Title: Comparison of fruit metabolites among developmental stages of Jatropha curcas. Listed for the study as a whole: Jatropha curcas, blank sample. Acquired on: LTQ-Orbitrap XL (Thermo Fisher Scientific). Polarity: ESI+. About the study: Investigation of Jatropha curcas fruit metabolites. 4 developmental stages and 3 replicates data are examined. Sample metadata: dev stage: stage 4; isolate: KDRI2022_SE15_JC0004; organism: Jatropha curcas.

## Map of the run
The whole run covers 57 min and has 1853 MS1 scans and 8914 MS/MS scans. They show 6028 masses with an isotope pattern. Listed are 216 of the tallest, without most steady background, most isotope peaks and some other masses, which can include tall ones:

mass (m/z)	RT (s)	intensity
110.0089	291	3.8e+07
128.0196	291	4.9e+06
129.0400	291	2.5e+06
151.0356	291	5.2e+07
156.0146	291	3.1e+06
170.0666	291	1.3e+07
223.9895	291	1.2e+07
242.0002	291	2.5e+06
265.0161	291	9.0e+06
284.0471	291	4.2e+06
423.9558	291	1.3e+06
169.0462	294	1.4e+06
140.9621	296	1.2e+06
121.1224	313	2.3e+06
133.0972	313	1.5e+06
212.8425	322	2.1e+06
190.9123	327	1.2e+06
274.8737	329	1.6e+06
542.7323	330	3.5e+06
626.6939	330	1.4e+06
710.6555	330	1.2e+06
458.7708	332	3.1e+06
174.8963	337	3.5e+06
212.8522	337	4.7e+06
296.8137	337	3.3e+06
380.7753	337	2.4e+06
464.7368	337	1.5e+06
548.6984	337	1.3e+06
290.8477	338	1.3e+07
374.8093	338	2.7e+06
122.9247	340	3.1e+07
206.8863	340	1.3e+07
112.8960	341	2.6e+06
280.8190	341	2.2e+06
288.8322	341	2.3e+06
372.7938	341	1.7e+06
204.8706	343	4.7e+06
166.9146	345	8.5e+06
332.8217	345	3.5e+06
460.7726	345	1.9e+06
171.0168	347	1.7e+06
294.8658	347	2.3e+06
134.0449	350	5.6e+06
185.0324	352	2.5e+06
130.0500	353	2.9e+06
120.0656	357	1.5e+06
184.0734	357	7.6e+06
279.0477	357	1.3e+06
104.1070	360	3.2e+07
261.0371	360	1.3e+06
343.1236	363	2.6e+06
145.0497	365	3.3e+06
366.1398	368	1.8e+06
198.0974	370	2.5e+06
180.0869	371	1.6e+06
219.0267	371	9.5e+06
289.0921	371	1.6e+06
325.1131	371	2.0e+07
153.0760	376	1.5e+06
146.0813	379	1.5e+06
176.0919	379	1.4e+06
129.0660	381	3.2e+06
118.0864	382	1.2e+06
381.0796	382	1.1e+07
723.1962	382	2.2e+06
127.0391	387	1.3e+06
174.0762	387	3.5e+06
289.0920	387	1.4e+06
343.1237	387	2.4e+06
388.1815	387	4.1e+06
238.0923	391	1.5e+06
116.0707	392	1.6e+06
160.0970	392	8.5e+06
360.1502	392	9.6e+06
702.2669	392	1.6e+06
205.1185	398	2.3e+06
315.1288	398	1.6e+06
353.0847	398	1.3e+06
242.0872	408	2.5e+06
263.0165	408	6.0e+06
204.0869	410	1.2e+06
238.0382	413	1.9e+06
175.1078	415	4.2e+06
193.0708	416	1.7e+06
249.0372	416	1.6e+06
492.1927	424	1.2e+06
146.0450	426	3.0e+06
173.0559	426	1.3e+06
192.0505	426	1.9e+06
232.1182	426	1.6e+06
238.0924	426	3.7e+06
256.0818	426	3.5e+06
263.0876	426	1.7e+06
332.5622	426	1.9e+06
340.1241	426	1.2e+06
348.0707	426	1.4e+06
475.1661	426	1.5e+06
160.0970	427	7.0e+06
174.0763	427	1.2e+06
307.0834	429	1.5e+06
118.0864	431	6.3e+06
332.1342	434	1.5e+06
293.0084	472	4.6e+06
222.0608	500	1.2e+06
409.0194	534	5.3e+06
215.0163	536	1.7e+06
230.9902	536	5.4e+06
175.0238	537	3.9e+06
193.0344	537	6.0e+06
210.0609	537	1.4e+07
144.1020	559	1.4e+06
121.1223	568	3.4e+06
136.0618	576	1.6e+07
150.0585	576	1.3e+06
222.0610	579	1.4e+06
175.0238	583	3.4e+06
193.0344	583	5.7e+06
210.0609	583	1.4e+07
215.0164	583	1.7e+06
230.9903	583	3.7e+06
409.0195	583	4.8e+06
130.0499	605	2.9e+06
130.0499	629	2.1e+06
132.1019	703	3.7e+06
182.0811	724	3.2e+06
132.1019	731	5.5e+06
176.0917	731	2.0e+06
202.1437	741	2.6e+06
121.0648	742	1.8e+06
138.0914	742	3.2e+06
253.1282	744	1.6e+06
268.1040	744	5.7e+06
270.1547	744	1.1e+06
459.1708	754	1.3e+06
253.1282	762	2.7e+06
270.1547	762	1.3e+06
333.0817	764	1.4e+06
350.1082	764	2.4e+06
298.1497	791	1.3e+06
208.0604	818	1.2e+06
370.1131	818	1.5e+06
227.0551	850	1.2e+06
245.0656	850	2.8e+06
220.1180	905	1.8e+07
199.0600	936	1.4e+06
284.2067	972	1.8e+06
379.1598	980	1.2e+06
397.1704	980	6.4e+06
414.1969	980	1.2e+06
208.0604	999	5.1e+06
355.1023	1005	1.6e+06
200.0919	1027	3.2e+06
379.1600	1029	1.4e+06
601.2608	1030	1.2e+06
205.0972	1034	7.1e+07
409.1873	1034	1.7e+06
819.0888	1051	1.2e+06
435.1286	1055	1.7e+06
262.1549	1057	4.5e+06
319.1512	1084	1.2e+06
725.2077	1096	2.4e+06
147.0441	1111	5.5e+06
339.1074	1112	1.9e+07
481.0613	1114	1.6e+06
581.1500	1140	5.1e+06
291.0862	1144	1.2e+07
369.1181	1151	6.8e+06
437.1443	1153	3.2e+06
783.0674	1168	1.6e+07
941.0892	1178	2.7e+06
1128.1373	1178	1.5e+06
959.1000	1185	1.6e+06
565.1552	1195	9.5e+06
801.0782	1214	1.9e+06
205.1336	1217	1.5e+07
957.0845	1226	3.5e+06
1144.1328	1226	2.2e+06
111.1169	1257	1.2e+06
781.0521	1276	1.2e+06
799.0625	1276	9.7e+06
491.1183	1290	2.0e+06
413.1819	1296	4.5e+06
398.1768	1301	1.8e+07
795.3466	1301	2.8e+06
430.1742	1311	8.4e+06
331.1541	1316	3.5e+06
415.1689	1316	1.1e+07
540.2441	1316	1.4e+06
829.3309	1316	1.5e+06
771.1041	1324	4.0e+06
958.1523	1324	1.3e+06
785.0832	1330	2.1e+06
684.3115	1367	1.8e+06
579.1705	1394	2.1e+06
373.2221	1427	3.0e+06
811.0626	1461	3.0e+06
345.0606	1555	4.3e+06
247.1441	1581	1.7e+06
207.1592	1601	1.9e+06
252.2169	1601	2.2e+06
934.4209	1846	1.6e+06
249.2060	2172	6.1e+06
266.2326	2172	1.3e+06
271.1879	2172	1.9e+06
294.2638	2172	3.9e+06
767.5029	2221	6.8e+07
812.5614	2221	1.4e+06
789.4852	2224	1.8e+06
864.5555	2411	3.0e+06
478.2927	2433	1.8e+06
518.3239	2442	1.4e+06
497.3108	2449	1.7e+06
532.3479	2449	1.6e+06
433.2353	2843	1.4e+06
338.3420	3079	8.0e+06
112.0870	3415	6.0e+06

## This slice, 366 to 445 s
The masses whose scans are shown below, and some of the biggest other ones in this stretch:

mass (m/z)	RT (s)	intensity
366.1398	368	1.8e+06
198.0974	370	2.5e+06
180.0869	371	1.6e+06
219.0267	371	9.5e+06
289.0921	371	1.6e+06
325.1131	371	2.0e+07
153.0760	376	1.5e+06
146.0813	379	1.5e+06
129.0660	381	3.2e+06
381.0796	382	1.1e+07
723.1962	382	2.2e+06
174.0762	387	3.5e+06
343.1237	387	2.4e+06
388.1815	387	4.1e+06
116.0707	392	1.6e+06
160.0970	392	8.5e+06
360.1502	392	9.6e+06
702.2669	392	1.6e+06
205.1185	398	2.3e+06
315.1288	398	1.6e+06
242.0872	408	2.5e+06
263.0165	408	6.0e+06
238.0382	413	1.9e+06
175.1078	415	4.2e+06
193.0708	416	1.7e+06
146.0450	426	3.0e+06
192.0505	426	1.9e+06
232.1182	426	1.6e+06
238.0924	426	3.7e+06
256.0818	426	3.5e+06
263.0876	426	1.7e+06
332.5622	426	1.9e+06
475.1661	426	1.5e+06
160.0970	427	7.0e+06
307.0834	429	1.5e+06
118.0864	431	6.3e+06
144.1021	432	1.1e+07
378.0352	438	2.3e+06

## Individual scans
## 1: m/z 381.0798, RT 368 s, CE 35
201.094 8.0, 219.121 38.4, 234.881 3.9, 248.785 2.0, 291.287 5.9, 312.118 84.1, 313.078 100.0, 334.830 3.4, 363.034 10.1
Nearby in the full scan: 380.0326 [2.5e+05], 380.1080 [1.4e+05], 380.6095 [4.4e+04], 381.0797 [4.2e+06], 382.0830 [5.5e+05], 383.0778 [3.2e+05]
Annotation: Reads as inorganic or metal-containing ion. A better scan would help confirm this.

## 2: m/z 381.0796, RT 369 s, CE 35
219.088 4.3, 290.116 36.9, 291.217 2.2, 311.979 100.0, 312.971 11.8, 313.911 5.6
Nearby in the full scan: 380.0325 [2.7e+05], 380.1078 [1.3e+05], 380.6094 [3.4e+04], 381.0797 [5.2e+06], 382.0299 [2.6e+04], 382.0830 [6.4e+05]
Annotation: Reads as inorganic or metal-containing ion.

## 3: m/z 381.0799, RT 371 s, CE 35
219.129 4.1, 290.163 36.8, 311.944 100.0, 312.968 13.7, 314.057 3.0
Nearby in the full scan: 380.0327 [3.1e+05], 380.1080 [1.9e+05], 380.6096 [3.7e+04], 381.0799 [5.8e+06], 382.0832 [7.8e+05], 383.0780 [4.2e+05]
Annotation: Reads as inorganic or metal-containing ion. A better scan would help confirm this.

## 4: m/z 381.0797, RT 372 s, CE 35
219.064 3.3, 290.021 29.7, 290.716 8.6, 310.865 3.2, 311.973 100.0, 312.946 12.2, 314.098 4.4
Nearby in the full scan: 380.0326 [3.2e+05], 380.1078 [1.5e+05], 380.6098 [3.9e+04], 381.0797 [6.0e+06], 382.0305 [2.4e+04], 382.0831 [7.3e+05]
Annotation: Reads as inorganic or metal-containing ion.

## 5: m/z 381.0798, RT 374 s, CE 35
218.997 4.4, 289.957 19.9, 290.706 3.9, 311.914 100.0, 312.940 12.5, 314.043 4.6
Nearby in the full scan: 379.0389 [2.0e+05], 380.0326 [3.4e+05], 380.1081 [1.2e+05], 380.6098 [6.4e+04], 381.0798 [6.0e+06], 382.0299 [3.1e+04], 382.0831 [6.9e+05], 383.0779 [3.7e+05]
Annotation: Reads as inorganic or metal-containing ion.

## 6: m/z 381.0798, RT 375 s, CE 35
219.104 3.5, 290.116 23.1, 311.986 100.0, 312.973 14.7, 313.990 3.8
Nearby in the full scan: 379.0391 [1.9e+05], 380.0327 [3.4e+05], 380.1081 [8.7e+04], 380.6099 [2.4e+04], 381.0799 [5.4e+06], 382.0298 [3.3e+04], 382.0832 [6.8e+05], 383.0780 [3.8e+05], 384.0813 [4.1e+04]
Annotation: Reads as inorganic or metal-containing ion. A better scan would help confirm this.

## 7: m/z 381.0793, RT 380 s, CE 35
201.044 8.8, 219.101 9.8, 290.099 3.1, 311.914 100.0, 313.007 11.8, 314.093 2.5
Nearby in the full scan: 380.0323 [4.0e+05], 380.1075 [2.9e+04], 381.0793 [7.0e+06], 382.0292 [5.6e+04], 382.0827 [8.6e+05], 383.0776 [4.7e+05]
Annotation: Reads as inorganic or metal-containing ion. A better scan would help confirm this.

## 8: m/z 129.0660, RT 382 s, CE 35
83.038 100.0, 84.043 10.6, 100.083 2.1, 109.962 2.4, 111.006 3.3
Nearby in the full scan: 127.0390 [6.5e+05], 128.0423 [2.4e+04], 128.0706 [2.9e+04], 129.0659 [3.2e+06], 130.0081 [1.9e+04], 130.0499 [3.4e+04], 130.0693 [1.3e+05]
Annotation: Ion formula probably C5H9N2O2+.

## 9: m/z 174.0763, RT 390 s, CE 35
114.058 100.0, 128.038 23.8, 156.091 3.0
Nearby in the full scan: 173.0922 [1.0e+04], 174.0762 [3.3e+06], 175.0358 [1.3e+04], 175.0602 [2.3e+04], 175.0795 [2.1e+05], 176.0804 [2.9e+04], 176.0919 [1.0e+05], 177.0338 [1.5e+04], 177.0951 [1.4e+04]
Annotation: Ion formula probably C7H12NO4+. Some main peaks are unassigned, so the spectrum may be mixed.

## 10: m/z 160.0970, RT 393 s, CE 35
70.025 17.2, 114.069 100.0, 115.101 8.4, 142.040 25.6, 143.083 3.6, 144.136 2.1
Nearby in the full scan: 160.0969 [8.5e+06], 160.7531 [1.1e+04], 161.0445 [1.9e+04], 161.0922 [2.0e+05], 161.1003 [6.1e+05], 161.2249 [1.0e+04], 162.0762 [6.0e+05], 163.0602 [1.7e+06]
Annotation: Ion formula probably C7H14NO3+.

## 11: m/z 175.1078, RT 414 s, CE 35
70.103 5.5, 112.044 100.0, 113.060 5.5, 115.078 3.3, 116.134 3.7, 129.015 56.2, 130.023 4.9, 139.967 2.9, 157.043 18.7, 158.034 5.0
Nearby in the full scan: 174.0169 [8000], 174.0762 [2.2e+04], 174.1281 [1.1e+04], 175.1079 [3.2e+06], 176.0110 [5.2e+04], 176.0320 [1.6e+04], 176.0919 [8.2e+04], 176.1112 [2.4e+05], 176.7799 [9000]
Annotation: Ion formula probably C7H15N2O3+. A better scan would help confirm this. Some main peaks are unassigned, so the spectrum may be mixed.

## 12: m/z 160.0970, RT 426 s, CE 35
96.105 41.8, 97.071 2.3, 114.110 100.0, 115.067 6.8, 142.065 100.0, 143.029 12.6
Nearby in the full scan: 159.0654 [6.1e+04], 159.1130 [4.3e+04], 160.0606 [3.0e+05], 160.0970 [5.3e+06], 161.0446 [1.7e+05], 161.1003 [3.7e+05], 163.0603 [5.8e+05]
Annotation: Ion formula probably C7H14NO3+. A better scan would help confirm this. Some main peaks are unassigned, so the spectrum may be mixed.

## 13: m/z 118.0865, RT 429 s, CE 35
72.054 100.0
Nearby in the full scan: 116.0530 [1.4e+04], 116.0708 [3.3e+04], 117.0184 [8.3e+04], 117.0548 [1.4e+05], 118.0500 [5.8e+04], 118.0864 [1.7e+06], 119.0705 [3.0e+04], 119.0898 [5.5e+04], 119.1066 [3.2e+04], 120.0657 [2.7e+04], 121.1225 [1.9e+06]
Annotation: Ion formula probably C5H12NO2+. A better scan would help confirm this. Some main peaks are unassigned, so the spectrum may be mixed.

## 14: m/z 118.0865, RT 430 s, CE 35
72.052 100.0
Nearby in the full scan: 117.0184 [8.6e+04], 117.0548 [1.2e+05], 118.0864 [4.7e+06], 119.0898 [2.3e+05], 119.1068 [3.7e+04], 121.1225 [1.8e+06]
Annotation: Ion formula probably C5H12NO2+. A better scan would help confirm this. Some main peaks are unassigned, so the spectrum may be mixed.

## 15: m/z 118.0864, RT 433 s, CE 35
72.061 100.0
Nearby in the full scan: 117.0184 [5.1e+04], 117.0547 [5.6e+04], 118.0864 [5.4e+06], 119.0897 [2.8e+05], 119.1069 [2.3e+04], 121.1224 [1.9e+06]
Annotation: Ion formula probably C5H12NO2+. A better scan would help confirm this. Some main peaks are unassigned, so the spectrum may be mixed.

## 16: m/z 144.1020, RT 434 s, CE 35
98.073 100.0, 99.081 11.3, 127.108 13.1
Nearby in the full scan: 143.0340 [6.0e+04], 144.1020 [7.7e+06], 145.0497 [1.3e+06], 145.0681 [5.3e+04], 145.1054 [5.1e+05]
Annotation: Composition C7H14NO2+; not identified further.
Assigned peaks: m/z 99.081 C6H11O+ loss of CH3NO

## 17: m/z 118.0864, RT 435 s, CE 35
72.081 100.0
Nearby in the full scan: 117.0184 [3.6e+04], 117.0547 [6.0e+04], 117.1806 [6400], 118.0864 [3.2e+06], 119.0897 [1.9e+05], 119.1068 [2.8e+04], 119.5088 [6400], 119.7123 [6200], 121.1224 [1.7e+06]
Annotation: Composition C5H12NO2+; not identified further.
Assigned peaks: m/z 72.081 C4H10N+ loss of CH2O2

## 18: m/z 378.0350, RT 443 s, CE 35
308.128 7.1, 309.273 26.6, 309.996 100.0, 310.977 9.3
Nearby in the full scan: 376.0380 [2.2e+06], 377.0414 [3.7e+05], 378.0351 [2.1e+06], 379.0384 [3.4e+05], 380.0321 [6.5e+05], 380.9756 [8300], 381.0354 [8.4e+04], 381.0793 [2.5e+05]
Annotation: Reads as inorganic or metal-containing ion. A better scan would help confirm this.

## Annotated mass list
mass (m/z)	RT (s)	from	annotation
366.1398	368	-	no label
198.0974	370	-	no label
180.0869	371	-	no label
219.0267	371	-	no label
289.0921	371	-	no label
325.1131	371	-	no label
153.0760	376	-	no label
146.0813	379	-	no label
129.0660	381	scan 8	tentatively C5H9N2O2+
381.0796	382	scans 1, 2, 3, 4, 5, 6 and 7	probably an inorganic or metal-containing ion
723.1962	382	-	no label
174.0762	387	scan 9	tentatively C7H12NO4+ (the spectrum may be mixed)
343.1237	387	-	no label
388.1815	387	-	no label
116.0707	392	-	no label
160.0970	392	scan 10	tentatively C7H14NO3+
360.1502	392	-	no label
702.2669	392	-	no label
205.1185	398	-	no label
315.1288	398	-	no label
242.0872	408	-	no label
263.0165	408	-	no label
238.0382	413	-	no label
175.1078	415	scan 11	tentatively C7H15N2O3+ (the spectrum may be mixed)
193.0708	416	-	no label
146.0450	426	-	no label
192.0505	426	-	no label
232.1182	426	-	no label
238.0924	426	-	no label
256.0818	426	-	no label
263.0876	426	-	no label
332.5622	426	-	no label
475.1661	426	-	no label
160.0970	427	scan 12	tentatively C7H14NO3+ (the spectrum may be mixed)
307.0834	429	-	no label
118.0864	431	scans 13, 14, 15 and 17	tentatively C5H12NO2+ (the spectrum may be mixed)
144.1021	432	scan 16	C7H14NO2+
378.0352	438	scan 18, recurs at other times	probably an inorganic or metal-containing ion (perhaps background, or a peak's tail)